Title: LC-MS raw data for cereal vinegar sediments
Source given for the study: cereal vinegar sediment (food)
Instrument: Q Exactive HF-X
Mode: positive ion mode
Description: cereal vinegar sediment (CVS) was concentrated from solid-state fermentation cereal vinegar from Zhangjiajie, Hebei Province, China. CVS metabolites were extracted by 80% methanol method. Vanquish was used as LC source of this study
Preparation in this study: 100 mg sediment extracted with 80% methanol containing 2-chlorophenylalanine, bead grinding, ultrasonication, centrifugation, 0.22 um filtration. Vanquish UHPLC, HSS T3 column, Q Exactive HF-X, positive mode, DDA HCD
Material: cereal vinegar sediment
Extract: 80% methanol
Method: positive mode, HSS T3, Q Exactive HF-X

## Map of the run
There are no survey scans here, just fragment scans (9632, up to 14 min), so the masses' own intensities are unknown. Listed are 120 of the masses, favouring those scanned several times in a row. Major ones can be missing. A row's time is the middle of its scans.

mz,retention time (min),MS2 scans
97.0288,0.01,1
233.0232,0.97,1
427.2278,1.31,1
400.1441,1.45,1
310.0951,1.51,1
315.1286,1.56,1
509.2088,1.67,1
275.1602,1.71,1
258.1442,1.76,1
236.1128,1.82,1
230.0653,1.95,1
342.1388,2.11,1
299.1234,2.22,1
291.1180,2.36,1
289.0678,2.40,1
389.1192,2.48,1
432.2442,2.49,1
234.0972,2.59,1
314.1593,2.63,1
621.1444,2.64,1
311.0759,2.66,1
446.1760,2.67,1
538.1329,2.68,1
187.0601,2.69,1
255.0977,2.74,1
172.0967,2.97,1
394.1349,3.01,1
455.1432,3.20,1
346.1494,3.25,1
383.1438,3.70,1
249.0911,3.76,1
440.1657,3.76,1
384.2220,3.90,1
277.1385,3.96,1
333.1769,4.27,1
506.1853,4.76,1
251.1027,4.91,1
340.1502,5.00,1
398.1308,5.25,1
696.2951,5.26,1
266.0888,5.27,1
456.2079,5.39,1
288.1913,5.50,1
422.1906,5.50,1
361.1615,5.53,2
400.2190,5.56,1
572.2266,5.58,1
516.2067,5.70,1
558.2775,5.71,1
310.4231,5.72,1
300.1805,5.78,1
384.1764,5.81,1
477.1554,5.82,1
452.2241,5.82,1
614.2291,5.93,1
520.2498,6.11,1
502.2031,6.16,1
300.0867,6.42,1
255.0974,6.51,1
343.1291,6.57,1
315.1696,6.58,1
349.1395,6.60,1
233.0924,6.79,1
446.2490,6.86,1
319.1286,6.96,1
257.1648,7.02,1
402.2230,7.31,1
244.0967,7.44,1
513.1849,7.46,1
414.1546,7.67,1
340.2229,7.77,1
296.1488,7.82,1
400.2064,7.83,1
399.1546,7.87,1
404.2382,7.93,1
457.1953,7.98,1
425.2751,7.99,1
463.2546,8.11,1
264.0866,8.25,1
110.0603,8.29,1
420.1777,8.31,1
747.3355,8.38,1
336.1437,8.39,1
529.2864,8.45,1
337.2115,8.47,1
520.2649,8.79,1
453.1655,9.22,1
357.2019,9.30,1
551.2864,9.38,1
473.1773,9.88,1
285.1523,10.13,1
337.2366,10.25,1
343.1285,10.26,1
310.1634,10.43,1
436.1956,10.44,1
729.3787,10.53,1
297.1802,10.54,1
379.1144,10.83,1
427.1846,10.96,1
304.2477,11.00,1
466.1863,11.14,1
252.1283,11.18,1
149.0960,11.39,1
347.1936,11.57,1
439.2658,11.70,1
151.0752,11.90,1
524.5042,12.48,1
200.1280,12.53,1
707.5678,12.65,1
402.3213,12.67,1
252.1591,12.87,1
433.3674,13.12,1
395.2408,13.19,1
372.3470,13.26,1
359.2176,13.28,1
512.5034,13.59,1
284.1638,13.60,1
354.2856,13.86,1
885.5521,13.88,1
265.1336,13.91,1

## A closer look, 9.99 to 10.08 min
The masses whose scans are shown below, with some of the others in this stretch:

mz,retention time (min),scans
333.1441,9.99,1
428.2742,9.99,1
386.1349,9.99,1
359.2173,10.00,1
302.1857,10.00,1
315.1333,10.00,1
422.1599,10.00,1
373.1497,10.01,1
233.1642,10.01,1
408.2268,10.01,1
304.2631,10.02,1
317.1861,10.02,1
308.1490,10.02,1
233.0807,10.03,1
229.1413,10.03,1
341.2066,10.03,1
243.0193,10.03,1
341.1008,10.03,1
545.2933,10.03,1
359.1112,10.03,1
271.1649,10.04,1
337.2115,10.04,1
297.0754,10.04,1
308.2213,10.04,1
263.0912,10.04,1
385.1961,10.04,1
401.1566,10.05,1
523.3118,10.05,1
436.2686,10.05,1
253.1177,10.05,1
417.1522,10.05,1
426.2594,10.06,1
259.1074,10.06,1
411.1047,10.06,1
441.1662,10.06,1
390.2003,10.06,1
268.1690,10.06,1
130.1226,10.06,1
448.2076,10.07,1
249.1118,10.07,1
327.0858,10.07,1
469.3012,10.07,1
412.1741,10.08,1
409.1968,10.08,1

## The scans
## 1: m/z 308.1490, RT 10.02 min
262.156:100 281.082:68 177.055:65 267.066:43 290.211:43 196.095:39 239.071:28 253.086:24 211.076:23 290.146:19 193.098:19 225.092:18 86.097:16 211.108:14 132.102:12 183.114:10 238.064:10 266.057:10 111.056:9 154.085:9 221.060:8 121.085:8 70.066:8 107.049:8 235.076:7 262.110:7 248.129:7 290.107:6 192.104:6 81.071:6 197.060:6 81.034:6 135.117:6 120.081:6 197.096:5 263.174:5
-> Best ion formula, uncertain: C16H22NO5+. A better scan would help confirm this.

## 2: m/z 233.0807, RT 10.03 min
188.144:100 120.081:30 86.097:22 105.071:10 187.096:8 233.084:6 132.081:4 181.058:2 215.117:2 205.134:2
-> Small ions: 105.071 C8H9+, 86.097 C5H12N+. Often a marker: 86.097 (leucine or isoleucine immonium); isomers are possible.

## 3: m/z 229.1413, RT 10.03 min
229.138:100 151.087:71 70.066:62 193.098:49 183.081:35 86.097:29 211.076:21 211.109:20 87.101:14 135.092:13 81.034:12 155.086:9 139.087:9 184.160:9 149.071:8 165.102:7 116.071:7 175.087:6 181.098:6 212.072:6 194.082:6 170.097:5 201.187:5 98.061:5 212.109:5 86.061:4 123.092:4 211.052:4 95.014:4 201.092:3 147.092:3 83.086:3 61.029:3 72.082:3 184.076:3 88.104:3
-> Small ions: 135.092 C8H11N2+, 123.092 C7H11N2+, 86.097 C5H12N+, 70.066 C4H8N+. Often a marker: 86.097 (leucine or isoleucine immonium), 70.066 (proline immonium); isomers are possible.

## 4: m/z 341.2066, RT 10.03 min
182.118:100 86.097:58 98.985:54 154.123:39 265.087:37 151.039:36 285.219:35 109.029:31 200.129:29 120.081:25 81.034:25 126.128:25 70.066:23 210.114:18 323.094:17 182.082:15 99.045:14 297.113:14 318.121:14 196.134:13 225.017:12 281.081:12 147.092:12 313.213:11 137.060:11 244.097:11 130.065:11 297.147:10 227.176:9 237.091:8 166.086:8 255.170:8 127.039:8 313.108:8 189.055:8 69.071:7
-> Likely formula C17H28N2O5 ([M+H]+, ion C17H29N2O5+). A better scan would help confirm this.
Peak assignments: m/z 69.071 C5H9+; m/z 70.066 C4H8N+; m/z 81.034 C5H5O+; m/z 86.097 C5H12N+; m/z 99.045 C5H7O2+; m/z 109.029 C6H5O2+; m/z 120.081 C8H10N+; m/z 126.128 C8H16N+; m/z 127.039 C6H7O3+; m/z 130.065 C9H8N+; m/z 137.060 C8H9O2+; m/z 147.092 C9H11N2+; m/z 151.039 C8H7O3+; m/z 154.123 C9H16NO+; m/z 166.086 C9H12NO2+; m/z 182.082 C9H12NO3+; m/z 182.118 C10H16NO2+; m/z 196.134 C11H18NO2+; m/z 200.129 C10H18NO3+; m/z 210.114 C11H16NO3+; m/z 227.176 C12H23N2O2+; m/z 285.219 C15H29N2O3+; m/z 297.147 C14H21N2O5+; m/z 313.213 C16H29N2O4+

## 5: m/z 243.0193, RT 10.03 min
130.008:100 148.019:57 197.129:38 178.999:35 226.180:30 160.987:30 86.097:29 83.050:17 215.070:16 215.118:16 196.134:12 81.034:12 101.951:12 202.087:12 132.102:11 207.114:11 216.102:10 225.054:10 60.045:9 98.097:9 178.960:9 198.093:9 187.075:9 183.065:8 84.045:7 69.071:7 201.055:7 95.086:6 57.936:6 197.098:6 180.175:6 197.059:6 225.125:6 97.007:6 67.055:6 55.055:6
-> Small ions: 84.045 C4H6NO+, 83.050 C5H7O+, 67.055 C5H7+.

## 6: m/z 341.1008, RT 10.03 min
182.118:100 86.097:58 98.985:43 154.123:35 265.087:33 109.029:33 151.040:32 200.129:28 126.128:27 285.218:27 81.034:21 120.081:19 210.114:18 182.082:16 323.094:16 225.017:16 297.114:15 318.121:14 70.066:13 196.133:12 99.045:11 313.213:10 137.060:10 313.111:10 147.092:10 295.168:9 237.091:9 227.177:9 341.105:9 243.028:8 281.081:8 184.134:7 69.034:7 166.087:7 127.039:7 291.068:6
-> Ranked ion formulas (unconfirmed): C13H18N4O5P+ 0.09. Small ions: 154.123 C9H16NO+, 127.039 C6H7O3+, 126.128 C8H16N+, 120.081 C8H10N+, 109.029 C6H5O2+, 99.045 C5H7O2+, 86.097 C5H12N+, 70.066 C4H8N+, 69.034 C4H5O+. Often a marker: 120.081 (phenylalanine immonium), 86.097 (leucine or isoleucine immonium); isomers are possible.

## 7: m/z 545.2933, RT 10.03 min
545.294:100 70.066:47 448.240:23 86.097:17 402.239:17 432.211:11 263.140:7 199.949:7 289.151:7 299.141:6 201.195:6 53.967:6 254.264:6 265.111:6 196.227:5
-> Small ions: 86.097 C5H12N+, 70.066 C4H8N+. Often a marker: 86.097 (leucine or isoleucine immonium), 70.066 (proline immonium); isomers are possible.

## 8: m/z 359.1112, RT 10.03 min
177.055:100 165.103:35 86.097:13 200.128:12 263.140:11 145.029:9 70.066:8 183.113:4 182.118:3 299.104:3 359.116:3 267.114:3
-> Small ions: 165.103 C9H13N2O+, 86.097 C5H12N+, 70.066 C4H8N+.

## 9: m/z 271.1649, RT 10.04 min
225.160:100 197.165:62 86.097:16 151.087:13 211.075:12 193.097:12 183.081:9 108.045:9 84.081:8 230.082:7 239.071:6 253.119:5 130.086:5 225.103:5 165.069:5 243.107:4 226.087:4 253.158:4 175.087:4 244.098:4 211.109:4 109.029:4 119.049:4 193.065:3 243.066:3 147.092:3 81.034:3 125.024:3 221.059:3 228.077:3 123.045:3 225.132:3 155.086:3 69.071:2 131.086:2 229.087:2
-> Likely formula C13H22N2O4 ([M+H]+, ion C13H23N2O4+). Class: Carboxylic acids and derivatives.
Peak assignments: m/z 84.081 C5H10N+; m/z 86.097 C5H12N+; m/z 108.045 C6H6NO+; m/z 130.086 C6H12NO2+; m/z 151.087 C8H11N2O+; m/z 175.087 C10H11N2O+; m/z 193.097 C10H13N2O2+; m/z 197.165 C11H21N2O+; m/z 225.160 C12H21N2O2+

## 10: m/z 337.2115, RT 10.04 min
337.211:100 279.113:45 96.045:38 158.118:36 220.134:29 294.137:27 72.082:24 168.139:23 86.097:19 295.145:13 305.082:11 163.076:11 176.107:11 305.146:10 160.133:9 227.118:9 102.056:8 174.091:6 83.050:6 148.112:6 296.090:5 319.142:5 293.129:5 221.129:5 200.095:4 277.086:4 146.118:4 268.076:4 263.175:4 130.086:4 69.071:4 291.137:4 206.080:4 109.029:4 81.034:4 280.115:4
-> Small ions: 168.139 C10H18NO+, 158.118 C8H16NO2+, 146.118 C7H16NO2+, 109.029 C6H5O2+, 102.056 C4H8NO2+, 96.045 C5H6NO+, 86.097 C5H12N+, 83.050 C5H7O+, 81.034 C5H5O+, 72.082 C4H10N+, 69.071 C5H9+. Often a marker: 86.097 (leucine or isoleucine immonium); isomers are possible.

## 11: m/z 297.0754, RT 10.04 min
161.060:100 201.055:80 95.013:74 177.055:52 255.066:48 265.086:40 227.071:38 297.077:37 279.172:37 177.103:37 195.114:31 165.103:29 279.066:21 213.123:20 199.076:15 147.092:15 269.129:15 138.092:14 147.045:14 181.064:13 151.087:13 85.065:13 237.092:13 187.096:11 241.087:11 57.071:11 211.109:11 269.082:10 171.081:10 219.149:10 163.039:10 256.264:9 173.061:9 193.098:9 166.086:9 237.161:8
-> Composition C17H13O5+; not identified further.
Peak assignments: m/z 95.013 C5H3O2+; m/z 147.045 C9H7O2+; m/z 161.060 C10H9O2+; m/z 163.039 C9H7O3+; m/z 173.061 C11H9O2+; m/z 177.055 C10H9O3+; m/z 199.076 C13H11O2+; m/z 201.055 C12H9O3+; m/z 227.071 C14H11O3+; m/z 241.087 C15H13O3+; m/z 255.066 C15H11O4+; m/z 269.082 C16H13O4+; m/z 279.066 C17H11O4+; m/z 297.077 precursor

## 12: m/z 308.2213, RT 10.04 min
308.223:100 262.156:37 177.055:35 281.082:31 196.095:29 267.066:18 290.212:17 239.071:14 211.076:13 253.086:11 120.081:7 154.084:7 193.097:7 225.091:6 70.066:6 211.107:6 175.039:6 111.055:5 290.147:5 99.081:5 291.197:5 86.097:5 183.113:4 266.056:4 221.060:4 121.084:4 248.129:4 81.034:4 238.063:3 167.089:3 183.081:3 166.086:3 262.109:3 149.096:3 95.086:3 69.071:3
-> Neutral losses: NH3 to 291.197, H2O to 290.212. Small ions: 120.081 C8H10N+, 99.081 C6H11O+, 95.086 C7H11+, 86.097 C5H12N+, 81.034 C5H5O+, 70.066 C4H8N+, 69.071 C5H9+. Often a marker: 120.081 (phenylalanine immonium), 70.066 (proline immonium); isomers are possible.

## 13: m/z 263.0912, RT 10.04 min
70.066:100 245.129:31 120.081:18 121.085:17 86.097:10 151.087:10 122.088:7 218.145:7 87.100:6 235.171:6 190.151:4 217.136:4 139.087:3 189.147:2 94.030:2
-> Small ions: 151.087 C8H11N2O+, 120.081 C8H10N+, 86.097 C5H12N+, 70.066 C4H8N+. Often a marker: 120.081 (phenylalanine immonium), 70.066 (proline immonium); isomers are possible.

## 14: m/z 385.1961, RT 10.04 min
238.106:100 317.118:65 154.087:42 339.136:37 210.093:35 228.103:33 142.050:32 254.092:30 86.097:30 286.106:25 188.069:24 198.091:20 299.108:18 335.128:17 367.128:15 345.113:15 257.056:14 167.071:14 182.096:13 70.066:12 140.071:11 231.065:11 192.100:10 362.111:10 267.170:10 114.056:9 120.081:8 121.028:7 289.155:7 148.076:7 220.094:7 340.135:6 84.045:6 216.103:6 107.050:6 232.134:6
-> Small ions: 154.087 C8H12NO2+, 142.050 C6H8NO3+, 140.071 C7H10NO2+, 121.028 C7H5O2+, 120.081 C8H10N+, 114.056 C5H8NO2+, 107.050 C7H7O+, 86.097 C5H12N+, 70.066 C4H8N+. Often a marker: 86.097 (leucine or isoleucine immonium); isomers are possible.

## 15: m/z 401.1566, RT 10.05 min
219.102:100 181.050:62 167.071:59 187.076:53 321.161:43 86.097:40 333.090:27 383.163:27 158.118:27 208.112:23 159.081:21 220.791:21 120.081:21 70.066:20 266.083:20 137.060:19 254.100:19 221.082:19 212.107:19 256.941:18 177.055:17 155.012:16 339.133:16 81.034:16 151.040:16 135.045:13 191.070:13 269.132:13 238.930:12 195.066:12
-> Small ions: 167.071 C9H11O3+, 158.118 C8H16NO2+, 137.060 C8H9O2+, 120.081 C8H10N+, 86.097 C5H12N+, 81.034 C5H5O+, 70.066 C4H8N+. Often a marker: 120.081 (phenylalanine immonium), 86.097 (leucine or isoleucine immonium), 70.066 (proline immonium); isomers are possible.

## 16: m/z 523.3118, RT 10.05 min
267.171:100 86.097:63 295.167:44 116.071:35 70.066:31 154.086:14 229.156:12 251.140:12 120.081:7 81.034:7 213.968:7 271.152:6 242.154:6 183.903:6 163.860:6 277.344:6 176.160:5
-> Ranked ion formulas (unconfirmed): C26H43N4O7+ 0.15. Small ions: 120.081 C8H10N+, 116.071 C5H10NO2+, 86.097 C5H12N+, 81.034 C5H5O+, 70.066 C4H8N+. Often a marker: 86.097 (leucine or isoleucine immonium), 70.066 (proline immonium); isomers are possible.

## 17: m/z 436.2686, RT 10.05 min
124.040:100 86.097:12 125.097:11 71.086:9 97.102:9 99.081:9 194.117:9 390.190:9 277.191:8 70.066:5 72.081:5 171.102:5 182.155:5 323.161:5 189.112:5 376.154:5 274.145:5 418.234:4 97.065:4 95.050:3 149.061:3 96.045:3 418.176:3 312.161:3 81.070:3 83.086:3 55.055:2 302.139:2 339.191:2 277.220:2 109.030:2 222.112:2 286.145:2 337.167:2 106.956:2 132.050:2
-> Ranked ion formulas (unconfirmed): C24H38NO6+ 0.59. If C24H38NO6+: assigned product ions: 274.145 C16H20NO3+, 194.117 C11H16NO2+, 189.112 C9H17O4+, 182.155 C11H20NO+, 171.102 C9H15O3+, 125.097 C8H13O+, 99.081 C6H11O+, 97.102 C7H13+, 71.086 C5H11+.

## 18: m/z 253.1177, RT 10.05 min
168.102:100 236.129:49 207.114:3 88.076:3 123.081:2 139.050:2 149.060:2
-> Likely formula C12H16N2O4 ([M+H]+, ion C12H17N2O4+).
Peak assignments: m/z 168.102 C9H14NO2+

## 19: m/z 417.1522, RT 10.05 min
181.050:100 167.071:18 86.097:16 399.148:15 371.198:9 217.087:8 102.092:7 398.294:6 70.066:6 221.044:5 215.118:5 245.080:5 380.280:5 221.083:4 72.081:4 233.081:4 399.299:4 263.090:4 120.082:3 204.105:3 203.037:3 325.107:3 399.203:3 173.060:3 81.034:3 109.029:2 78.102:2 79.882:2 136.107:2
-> Small ions: 167.071 C9H11O3+, 102.092 C5H12NO+, 86.097 C5H12N+, 70.066 C4H8N+. Often a marker: 86.097 (leucine or isoleucine immonium); isomers are possible.

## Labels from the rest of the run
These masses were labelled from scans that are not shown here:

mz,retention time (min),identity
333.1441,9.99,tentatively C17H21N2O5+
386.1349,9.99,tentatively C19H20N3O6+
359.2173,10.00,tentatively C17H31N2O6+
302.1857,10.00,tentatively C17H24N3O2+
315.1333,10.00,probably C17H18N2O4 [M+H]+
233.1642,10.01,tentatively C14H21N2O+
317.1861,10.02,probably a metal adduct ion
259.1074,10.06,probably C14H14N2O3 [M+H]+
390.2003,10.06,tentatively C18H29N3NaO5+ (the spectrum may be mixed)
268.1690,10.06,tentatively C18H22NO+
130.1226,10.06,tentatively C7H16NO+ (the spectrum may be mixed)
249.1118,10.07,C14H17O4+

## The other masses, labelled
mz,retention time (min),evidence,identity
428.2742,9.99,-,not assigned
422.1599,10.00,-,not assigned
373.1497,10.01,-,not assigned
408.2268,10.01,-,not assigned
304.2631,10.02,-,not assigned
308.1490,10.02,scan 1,tentatively C16H22NO5+
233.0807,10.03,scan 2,not assigned
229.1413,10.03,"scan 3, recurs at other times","not assigned (perhaps background, or a peak's tail)"
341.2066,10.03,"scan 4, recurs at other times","probably C17H28N2O5 [M+H]+ (perhaps background, or a peak's tail)"
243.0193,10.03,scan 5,not assigned
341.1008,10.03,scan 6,not assigned
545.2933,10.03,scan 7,not assigned
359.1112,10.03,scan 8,not assigned
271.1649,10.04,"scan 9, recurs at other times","probably C13H22N2O4 [M+H]+ (perhaps background, or a peak's tail)"
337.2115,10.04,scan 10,not assigned
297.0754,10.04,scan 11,C17H13O5+
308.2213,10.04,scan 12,not assigned
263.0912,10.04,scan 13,not assigned
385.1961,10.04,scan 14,not assigned
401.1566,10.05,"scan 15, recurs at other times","not assigned (perhaps background, or a peak's tail)"
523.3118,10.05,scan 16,not assigned
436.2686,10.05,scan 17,not assigned
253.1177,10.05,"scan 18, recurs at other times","probably C12H16N2O4 [M+H]+ (perhaps background, or a peak's tail)"
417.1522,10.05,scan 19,not assigned
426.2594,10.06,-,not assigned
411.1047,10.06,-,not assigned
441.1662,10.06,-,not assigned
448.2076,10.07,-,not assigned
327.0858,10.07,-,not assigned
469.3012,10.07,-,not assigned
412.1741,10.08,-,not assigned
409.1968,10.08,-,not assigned